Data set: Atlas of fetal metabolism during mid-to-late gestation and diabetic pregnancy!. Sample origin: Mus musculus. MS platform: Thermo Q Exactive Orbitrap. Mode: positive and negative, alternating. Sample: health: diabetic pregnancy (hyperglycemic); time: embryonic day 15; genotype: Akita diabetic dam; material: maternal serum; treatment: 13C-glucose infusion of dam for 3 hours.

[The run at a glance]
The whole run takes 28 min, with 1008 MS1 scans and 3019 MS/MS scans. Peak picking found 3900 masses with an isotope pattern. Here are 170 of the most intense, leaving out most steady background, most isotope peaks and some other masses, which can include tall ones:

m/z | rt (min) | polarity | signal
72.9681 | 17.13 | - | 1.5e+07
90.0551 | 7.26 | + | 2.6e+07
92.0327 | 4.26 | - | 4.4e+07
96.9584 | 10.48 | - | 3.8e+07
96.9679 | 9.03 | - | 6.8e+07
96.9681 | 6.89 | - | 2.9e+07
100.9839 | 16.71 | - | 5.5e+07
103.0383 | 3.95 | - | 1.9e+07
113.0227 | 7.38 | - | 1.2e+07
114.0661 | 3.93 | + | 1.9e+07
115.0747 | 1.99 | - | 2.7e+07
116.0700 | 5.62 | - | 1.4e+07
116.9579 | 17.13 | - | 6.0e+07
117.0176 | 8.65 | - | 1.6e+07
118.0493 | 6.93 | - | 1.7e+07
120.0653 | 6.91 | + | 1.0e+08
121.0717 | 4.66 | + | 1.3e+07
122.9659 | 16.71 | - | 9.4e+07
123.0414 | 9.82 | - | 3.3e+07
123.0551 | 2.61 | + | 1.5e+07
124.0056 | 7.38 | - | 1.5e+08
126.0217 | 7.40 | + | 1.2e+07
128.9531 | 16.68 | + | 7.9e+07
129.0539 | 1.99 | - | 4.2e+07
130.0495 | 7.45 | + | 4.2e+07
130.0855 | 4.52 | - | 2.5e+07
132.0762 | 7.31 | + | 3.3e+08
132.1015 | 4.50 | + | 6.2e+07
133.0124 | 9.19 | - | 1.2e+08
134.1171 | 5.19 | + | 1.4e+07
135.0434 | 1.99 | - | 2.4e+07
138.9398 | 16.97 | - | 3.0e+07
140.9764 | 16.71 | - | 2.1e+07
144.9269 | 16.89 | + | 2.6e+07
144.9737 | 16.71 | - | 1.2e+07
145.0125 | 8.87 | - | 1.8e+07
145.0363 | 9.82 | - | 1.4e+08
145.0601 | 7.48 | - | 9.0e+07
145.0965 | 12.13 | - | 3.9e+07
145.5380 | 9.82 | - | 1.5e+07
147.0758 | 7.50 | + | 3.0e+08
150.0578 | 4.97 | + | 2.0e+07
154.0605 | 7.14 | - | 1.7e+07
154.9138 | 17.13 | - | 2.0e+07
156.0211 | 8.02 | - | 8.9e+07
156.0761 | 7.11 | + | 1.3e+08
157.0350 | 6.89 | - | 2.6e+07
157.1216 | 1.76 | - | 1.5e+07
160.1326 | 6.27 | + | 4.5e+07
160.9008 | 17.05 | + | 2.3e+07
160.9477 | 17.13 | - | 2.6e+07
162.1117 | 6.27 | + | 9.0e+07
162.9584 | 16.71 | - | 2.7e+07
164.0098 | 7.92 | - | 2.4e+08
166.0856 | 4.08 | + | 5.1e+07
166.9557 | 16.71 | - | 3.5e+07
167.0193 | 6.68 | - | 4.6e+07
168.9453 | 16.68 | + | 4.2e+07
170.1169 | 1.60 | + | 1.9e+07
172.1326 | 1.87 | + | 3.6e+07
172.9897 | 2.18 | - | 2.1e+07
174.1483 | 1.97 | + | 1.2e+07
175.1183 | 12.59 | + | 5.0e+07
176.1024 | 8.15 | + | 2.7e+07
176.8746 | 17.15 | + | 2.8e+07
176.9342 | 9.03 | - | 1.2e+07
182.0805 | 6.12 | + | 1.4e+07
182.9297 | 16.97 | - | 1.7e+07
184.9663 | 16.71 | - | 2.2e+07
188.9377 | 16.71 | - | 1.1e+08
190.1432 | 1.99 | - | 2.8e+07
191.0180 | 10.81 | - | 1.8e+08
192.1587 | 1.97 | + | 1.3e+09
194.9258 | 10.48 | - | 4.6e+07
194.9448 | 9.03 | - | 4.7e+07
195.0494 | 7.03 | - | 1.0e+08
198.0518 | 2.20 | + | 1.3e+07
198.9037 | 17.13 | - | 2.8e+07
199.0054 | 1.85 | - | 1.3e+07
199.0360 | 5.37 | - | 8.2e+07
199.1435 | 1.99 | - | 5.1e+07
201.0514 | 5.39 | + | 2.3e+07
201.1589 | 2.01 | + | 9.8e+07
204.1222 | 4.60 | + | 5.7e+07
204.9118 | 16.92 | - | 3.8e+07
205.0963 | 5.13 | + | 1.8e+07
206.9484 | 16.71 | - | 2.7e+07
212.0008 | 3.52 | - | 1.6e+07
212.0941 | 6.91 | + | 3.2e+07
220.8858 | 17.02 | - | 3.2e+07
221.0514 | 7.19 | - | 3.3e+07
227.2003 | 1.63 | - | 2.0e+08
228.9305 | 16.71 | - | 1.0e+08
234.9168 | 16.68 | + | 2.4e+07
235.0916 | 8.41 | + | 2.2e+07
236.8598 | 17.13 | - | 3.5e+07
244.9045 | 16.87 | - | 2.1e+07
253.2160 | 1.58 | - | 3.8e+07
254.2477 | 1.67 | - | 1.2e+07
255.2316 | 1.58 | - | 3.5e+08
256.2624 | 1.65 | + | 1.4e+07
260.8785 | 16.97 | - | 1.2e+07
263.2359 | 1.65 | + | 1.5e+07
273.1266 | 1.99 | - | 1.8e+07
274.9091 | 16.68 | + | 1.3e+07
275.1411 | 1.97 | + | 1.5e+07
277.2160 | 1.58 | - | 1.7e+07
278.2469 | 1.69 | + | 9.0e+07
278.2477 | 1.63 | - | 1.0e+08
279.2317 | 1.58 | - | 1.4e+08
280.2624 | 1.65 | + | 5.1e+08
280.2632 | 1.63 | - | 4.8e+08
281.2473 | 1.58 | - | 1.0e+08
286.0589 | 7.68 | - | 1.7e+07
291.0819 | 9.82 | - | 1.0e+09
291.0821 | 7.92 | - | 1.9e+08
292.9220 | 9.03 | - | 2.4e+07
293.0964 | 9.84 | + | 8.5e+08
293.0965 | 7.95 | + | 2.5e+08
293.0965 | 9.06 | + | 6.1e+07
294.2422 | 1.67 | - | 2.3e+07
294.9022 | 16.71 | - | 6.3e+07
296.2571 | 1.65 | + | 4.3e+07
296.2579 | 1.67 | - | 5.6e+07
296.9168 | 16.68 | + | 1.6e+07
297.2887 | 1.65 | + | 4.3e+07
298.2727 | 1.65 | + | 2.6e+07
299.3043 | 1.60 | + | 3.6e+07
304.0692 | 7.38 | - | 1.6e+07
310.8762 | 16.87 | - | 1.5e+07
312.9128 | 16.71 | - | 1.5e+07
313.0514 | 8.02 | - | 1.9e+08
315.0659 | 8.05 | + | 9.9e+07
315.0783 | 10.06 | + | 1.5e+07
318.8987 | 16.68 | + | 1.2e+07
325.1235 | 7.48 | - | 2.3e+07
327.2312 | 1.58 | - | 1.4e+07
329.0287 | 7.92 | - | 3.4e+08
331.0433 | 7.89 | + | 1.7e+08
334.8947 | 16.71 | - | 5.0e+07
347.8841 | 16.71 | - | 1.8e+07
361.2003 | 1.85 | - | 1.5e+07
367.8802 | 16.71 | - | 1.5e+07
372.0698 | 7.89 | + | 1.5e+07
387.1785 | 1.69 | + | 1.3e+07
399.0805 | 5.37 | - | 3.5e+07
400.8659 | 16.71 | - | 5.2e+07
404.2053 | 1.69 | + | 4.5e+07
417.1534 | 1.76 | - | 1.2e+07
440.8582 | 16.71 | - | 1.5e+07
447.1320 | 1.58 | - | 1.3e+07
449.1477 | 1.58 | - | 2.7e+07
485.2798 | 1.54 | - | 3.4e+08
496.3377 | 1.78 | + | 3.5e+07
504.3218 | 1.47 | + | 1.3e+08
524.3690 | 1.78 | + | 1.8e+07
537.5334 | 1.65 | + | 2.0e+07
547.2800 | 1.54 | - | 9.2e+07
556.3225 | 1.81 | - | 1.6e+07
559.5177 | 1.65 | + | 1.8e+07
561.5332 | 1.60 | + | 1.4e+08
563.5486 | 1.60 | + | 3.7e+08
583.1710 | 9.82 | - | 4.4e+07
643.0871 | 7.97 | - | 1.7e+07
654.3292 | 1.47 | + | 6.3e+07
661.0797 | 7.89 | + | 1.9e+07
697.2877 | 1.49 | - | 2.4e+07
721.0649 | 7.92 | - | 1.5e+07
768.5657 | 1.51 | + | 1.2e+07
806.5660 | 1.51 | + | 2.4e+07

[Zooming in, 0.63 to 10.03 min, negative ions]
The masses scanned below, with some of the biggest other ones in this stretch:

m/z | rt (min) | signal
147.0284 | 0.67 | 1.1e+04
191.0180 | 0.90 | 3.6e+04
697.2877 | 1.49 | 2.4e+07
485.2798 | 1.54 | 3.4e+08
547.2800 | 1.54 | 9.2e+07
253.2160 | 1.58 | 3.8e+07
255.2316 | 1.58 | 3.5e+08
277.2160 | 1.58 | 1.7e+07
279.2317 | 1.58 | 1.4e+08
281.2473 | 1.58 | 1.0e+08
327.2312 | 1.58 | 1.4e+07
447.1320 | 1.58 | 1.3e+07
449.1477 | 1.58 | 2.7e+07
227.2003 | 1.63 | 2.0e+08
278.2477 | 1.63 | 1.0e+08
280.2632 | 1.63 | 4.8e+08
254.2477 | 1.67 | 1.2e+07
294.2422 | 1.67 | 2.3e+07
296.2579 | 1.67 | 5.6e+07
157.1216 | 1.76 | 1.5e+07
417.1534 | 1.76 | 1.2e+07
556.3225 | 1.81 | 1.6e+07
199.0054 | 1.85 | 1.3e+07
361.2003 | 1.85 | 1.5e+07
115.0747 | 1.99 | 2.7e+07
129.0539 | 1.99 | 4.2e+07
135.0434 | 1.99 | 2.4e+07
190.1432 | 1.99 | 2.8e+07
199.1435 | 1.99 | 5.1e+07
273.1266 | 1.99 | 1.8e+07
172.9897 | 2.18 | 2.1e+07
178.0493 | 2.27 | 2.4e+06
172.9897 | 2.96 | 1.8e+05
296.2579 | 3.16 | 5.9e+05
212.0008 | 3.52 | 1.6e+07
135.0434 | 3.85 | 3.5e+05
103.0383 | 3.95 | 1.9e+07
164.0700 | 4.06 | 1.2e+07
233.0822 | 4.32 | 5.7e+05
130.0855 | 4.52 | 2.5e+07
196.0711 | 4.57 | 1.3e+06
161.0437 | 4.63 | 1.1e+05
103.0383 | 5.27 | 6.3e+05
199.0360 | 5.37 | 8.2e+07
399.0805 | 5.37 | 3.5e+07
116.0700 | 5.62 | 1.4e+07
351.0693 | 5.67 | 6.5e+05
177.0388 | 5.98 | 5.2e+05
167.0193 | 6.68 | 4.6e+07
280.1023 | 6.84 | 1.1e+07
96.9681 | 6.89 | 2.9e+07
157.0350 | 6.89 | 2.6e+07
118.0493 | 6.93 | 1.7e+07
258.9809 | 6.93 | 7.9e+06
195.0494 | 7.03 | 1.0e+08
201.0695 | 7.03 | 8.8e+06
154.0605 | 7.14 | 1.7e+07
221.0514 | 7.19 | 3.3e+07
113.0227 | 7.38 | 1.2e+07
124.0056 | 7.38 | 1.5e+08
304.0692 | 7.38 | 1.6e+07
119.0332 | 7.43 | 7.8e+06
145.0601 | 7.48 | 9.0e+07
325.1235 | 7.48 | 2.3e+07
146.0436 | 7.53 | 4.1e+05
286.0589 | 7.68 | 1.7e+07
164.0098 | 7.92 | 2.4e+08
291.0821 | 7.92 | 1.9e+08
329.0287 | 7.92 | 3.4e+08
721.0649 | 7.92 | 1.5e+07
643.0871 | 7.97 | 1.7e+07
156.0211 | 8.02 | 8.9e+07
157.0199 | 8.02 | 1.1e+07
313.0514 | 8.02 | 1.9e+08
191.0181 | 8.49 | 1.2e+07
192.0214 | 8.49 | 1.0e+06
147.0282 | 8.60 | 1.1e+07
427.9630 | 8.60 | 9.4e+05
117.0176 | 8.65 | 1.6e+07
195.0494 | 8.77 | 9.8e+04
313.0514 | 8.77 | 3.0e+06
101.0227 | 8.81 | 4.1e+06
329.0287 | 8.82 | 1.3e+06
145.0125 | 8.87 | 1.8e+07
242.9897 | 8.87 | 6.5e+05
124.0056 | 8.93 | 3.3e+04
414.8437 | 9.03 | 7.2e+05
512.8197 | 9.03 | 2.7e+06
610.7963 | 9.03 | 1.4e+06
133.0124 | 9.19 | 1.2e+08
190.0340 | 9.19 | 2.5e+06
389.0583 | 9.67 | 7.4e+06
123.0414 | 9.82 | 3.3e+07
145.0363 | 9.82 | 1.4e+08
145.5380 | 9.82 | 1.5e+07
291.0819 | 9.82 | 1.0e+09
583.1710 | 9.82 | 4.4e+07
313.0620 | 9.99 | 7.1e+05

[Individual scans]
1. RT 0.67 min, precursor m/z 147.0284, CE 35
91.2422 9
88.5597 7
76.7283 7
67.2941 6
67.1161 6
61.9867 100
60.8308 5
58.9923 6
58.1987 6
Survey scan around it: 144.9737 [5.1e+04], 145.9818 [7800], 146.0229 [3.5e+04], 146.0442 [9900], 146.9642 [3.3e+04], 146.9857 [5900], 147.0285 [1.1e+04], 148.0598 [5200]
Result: Ion formula probably C5H7O5-. A better scan would help confirm this. Much of the strong signal is not assigned to this ion. The spectrum may be mixed.

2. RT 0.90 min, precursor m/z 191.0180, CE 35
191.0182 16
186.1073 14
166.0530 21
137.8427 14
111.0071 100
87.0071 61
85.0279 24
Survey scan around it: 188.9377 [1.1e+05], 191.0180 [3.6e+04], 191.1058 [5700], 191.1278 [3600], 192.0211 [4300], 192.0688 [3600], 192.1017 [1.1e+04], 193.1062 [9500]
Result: Ion formula C6H7O7-; adduct and structure open. A better scan would help confirm this. Much of the strong signal is not assigned to this ion.

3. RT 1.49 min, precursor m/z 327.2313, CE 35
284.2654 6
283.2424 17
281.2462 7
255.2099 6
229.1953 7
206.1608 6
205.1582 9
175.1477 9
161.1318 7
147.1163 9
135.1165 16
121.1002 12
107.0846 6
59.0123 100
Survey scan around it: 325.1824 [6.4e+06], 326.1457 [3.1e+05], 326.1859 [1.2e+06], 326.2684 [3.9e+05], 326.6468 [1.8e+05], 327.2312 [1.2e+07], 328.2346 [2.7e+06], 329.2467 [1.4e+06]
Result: Ion formula probably C22H31O2-. This spectrum alone may not be enough to confirm it.

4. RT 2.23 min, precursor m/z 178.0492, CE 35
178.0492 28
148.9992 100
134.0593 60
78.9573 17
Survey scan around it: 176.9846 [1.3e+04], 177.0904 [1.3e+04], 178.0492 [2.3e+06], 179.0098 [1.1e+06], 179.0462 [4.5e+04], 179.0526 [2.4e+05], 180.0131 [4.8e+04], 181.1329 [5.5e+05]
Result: Ion formula probably C9H8NO3-. This spectrum alone may not be enough to confirm it. Much of the strong signal is not assigned to this ion.

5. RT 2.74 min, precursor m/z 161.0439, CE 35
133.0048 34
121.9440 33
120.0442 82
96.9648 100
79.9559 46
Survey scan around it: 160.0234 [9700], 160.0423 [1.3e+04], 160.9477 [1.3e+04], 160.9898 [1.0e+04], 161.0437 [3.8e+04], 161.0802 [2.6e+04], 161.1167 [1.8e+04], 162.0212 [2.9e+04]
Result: Ion formula probably C6H9O5-. Another ion of the same compound would help confirm this. Much of the strong signal is not assigned to this ion. The spectrum may be mixed.

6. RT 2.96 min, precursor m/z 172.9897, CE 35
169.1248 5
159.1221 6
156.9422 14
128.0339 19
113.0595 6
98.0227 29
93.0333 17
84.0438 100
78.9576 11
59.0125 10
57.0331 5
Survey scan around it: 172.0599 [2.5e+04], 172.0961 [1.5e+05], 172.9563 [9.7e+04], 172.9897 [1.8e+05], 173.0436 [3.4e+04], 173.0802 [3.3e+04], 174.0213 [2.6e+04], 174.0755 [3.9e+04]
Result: Ion formula C6H5O4S-; adduct and structure open. A better scan would help confirm this. Much of the strong signal is not assigned to this ion. The spectrum may be mixed.

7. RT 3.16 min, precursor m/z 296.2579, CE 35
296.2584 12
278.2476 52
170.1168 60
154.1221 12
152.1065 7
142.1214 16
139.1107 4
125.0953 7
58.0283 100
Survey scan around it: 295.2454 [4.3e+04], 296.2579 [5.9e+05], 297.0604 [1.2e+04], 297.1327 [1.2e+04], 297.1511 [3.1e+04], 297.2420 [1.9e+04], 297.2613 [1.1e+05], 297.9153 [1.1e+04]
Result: Ion formula C18H34NO2-; adduct and structure open. Much of the strong signal is not assigned to this ion.

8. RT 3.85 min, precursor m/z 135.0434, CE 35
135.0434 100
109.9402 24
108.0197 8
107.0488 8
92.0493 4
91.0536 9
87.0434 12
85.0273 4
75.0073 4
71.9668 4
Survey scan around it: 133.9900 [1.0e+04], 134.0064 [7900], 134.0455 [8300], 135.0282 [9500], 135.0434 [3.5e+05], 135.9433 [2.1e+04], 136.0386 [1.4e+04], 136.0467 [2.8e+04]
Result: Losses from the precursor: CO to 107.0488, CO2 to 91.0536. By mass alone: 108.0197 C4H2N3O-.

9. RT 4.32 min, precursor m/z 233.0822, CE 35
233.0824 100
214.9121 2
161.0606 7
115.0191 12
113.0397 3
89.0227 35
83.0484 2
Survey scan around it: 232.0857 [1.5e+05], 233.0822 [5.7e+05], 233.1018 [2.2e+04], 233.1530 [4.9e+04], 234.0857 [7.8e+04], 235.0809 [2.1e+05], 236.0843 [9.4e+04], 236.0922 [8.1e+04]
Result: C13H13O4-; most likely C13H14O4 as [M-H]-. No structure assigned.

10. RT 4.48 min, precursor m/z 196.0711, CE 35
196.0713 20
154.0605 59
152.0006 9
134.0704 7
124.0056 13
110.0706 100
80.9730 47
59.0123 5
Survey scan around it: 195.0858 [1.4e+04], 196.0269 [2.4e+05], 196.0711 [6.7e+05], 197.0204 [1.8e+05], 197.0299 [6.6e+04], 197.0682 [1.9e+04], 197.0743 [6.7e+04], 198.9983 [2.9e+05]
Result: Tentatively N-Acetylhistidine, CC(=O)NC(Cc1cnc[nH]1)C(=O)O (C8H11N3O3, [M-H]-).

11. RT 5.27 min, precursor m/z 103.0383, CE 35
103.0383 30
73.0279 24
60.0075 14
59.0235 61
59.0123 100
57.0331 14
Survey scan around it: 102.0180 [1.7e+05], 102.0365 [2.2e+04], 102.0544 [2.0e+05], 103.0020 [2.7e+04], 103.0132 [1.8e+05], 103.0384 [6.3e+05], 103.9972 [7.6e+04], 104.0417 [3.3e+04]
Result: Losses from the precursor: CH2O to 73.0279, CH2O2 to 57.0331.

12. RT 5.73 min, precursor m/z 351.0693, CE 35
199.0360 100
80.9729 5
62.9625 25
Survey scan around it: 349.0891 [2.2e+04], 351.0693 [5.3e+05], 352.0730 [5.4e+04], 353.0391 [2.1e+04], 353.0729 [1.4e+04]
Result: Formula candidates: C10H16N4O8P-, score 0.24.

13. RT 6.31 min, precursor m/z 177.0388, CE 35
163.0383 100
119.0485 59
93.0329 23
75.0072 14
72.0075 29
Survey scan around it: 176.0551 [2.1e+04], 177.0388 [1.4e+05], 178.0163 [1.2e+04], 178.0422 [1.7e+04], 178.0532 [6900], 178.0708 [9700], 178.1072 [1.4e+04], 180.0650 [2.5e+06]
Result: Ion formula probably C6H9O6-. Another ion of the same compound would help confirm this. Much of the strong signal is not assigned to this ion.

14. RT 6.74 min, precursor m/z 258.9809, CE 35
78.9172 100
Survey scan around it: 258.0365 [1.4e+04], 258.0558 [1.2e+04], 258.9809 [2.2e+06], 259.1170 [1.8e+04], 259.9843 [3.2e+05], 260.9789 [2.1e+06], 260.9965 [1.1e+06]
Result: Likely inorganic or metal-containing ion. A better scan would help confirm this. (p = 0.78)

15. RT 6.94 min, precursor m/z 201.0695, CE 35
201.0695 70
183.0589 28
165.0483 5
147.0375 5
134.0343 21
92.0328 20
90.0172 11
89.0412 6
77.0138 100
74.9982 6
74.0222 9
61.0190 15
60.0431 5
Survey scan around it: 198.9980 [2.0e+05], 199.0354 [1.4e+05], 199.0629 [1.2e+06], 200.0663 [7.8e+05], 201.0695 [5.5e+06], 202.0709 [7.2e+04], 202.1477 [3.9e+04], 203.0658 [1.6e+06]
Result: Losses from the precursor: H2O to 183.0589. Formula candidates: C8H13N2O2S-, score 0.30.

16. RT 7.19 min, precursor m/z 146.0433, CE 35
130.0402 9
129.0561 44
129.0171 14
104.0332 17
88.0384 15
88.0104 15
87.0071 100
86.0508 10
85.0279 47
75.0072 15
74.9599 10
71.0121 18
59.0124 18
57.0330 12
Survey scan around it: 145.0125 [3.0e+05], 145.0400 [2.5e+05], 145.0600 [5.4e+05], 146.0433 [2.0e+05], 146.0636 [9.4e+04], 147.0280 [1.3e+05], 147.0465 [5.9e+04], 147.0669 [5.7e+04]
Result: Losses from the precursor: NH3 to 129.0171, C2H2O to 104.0332, C2H5NO2 to 71.0121.

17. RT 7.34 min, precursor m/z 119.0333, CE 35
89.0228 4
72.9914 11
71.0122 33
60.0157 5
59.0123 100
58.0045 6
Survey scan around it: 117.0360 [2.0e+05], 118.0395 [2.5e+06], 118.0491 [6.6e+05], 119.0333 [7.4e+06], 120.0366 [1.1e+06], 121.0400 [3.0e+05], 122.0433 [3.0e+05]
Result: The ion at 59.0123 would be the monomer if this is a proton-bound dimer. Losses from the precursor: C2H6O to 72.9914, C2H4O2 to 59.0123.

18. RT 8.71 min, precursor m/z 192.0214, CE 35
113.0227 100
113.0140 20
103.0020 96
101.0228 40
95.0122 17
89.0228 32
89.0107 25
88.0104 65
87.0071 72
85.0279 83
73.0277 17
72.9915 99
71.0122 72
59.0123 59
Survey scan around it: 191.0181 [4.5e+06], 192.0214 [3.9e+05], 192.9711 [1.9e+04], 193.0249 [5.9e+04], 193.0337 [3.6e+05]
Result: Ion formula probably C6H7O7-. What was isolated is the M+1 isotope of that ion.

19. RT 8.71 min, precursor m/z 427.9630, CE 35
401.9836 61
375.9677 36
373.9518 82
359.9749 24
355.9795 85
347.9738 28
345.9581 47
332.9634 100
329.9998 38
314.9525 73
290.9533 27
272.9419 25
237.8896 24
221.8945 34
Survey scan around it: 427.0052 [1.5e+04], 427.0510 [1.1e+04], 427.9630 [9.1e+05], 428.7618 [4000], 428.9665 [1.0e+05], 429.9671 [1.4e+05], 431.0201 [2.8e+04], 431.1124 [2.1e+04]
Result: Likely inorganic or metal-containing ion. (p = 0.80)

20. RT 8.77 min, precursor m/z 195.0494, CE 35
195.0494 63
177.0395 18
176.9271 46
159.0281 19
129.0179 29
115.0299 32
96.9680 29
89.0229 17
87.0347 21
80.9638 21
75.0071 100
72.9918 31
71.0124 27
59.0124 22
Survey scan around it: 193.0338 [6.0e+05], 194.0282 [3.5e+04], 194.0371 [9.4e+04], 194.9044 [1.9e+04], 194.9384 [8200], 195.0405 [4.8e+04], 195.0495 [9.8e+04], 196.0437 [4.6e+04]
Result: Ion formula C6H11O7-; adduct and structure open. A better scan would help confirm this. Much of the strong signal is not assigned to this ion.

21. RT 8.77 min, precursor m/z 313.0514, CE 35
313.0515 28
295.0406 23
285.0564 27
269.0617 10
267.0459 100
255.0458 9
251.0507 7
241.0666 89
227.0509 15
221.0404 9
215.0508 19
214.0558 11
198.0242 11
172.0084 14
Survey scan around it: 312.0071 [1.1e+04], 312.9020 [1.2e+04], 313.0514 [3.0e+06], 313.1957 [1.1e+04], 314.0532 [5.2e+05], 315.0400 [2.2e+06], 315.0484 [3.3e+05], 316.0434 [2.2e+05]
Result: Losses from the precursor: H2O to 295.0406, CO to 285.0564, CH2O2 to 267.0459, C3H2O3 to 227.0509.

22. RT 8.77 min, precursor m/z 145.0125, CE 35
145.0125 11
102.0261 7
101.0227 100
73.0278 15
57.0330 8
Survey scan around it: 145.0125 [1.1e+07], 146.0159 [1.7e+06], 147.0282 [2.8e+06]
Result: Likely Alpha-ketoglutaric acid, O=C(O)CCC(=O)C(=O)O (C5H6O5, [M-H]-).

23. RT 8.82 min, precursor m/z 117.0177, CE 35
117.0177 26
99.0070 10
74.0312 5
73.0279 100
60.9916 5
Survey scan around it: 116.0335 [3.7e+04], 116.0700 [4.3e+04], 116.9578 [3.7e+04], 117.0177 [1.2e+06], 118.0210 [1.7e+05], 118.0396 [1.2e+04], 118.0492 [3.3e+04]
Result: Losses from the precursor: H2O to 99.0070, CO2 to 73.0279.

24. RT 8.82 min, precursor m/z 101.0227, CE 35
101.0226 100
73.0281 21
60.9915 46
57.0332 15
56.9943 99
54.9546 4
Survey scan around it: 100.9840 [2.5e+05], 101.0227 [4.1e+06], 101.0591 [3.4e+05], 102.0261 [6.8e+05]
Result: Losses from the precursor: CO to 73.0281, CO2 to 57.0332.

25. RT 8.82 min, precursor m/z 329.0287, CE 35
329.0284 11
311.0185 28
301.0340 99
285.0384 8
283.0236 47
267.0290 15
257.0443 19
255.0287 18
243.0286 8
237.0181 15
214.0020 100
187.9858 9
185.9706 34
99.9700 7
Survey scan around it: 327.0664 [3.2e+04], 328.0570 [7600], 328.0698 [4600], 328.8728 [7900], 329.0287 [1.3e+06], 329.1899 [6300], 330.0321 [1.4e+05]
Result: Ion formula probably C10H10N4O7P-. Another ion of the same compound would help confirm this. (p = 0.57).
Annotated peaks: 185.9706 C4HN3O4P-; 187.9858 C4H3N3O4P-; 214.0020 C6H5N3O4P-; 243.0286 C7H8N4O4P-; 255.0287 C8H8N4O4P-; 257.0443 C8H10N4O4P-; 267.0290 C9H8N4O4P-; 283.0236 C9H8N4O5P-; 285.0384 C9H10N4O5P-; 301.0340 C9H10N4O6P-; 311.0185 C10H8N4O6P-; 329.0284 precursor

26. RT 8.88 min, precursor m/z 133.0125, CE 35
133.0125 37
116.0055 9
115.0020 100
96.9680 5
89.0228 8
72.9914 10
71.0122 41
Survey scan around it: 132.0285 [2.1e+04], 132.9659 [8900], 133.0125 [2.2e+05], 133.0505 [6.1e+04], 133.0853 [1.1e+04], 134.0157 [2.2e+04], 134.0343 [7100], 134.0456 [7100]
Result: Losses from the precursor: H2O to 115.0020, C2H4O2 to 72.9914.

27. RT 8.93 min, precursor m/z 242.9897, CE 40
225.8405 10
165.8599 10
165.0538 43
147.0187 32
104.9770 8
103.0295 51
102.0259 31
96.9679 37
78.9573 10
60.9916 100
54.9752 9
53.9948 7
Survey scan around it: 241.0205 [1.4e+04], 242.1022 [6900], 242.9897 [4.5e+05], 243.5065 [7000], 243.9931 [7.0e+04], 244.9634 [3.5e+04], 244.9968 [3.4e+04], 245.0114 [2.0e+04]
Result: Ion formula probably C6H8ClO8-. Another ion of the same compound would help confirm this. Much of the strong signal is not assigned to this ion.

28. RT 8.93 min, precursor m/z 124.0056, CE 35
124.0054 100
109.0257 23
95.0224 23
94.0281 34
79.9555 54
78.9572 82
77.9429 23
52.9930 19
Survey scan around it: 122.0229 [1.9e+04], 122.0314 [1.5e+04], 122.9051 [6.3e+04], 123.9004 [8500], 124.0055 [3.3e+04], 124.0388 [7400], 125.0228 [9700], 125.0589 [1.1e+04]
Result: Likely inorganic or metal-containing ion. A better scan would help confirm this. (p = 0.74)

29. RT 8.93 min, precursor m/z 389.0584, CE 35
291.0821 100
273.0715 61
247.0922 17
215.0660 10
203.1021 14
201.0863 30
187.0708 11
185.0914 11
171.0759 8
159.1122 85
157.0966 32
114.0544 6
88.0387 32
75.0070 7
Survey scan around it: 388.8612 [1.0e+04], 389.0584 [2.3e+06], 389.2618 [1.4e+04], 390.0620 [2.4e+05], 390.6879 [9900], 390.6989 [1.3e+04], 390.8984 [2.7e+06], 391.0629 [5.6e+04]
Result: Ion formula probably C10H18N2O12P-.

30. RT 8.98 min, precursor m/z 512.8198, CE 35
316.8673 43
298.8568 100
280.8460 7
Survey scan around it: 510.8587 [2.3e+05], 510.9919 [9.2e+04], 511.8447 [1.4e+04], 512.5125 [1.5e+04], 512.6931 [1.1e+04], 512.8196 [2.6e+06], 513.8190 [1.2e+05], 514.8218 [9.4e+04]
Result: Likely inorganic or metal-containing ion. (p = 0.80)

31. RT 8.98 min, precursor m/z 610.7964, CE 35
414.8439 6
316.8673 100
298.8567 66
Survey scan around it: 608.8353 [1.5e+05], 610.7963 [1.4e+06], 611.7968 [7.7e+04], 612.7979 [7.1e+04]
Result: Likely inorganic or metal-containing ion. (p = 0.80)

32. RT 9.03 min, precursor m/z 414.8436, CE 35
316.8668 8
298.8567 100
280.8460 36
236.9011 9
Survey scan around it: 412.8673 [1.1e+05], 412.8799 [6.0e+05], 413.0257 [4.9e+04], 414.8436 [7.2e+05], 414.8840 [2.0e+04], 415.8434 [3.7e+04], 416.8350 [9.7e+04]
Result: Likely inorganic or metal-containing ion. (p = 0.80)

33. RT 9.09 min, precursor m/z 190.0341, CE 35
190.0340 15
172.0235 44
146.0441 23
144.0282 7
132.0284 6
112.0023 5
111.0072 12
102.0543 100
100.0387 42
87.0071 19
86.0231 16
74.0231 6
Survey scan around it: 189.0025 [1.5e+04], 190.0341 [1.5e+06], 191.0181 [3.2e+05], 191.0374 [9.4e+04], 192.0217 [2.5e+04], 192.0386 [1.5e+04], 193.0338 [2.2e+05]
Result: Ion formula probably C6H8NO6-. This spectrum alone may not be enough to confirm it.

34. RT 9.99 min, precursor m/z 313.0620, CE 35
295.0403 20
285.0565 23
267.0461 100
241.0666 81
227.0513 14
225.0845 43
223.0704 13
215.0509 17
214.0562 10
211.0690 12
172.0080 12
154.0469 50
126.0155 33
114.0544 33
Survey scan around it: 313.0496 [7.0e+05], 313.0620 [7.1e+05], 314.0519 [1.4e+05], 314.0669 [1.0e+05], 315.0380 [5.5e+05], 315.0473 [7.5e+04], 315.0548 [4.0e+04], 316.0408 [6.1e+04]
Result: Ion formula C10H14N2NaO8-; adduct and structure open. Another ion of the same compound would help confirm this.

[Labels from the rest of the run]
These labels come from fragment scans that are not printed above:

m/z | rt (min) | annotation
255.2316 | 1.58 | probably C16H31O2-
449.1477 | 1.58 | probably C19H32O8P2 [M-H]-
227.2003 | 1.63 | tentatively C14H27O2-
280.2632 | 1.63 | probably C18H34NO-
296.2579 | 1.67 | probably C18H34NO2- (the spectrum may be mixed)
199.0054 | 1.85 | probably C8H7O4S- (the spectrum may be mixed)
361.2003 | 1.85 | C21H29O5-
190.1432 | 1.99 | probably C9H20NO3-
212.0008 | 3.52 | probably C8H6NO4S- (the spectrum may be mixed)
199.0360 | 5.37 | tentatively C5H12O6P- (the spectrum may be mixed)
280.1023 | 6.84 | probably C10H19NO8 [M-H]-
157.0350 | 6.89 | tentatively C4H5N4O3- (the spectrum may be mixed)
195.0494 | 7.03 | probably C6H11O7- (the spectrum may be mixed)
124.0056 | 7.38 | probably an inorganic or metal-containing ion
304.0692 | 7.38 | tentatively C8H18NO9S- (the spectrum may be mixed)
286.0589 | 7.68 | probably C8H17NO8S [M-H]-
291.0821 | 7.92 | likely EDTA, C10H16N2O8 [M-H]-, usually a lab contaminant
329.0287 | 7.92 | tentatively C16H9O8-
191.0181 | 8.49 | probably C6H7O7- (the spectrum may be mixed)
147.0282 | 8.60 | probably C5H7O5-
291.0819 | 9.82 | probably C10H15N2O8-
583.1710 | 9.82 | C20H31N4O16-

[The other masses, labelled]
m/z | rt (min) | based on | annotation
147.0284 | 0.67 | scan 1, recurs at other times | tentatively C5H7O5- (the spectrum may be mixed) (perhaps background, or a peak's tail)
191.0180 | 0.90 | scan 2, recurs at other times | probably C6H7O7- (the spectrum may be mixed) (perhaps background, or a peak's tail)
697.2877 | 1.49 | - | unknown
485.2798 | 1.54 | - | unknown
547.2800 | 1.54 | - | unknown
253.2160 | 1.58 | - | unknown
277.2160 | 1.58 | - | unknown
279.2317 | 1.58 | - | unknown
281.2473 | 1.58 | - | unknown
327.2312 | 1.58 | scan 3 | tentatively C22H31O2-
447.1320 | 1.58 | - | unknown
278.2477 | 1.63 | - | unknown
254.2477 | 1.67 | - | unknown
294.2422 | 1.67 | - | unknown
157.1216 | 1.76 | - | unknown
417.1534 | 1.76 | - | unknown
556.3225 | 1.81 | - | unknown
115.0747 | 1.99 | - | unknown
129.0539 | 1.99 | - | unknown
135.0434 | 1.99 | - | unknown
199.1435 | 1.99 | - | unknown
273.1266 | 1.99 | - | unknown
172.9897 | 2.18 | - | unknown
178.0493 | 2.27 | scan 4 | tentatively C9H8NO3- (the spectrum may be mixed)
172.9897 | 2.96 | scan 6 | probably C6H5O4S- (the spectrum may be mixed)
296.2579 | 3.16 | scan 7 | probably C18H34NO2- (the spectrum may be mixed)
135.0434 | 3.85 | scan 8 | unknown
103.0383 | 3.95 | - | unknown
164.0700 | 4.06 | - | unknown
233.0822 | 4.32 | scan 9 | probably C13H14O4 [M-H]-
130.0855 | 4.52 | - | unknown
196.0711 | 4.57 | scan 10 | tentatively N-Acetylhistidine, C8H11N3O3 [M-H]-
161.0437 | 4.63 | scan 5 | tentatively C6H9O5- (the spectrum may be mixed)
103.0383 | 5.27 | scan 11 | unknown
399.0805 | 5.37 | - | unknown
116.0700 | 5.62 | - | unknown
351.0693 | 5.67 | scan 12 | unknown
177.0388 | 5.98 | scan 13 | tentatively C6H9O6- (the spectrum may be mixed)
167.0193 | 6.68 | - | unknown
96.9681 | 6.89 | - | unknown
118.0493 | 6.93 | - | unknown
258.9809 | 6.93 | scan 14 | probably an inorganic or metal-containing ion
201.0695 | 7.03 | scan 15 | unknown
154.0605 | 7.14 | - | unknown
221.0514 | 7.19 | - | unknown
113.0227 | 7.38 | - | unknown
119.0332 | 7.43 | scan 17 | unknown
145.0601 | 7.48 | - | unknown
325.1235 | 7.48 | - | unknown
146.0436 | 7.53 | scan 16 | unknown
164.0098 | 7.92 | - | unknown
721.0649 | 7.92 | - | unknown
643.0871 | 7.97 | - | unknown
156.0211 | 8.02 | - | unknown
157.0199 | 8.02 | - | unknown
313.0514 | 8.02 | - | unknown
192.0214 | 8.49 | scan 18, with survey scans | probably an isotope peak of 191.0181
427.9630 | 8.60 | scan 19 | probably an inorganic or metal-containing ion
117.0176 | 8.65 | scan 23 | unknown
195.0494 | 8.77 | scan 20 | probably C6H11O7- (the spectrum may be mixed)
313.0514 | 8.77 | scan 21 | unknown
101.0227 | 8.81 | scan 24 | unknown
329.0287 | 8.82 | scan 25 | tentatively C10H10N4O7P-
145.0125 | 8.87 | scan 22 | likely Alpha-ketoglutaric acid, C5H6O5 [M-H]-
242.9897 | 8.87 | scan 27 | tentatively C6H8ClO8- (the spectrum may be mixed)
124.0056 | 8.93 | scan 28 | probably an inorganic or metal-containing ion
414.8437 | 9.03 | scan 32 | probably an inorganic or metal-containing ion
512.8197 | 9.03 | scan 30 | probably an inorganic or metal-containing ion
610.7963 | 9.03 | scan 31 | probably an inorganic or metal-containing ion
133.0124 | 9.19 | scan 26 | unknown
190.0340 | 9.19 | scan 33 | tentatively C6H8NO6-
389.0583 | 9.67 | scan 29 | tentatively C10H18N2O12P-
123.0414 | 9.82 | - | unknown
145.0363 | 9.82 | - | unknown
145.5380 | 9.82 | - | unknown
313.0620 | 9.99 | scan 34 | probably C10H14N2NaO8-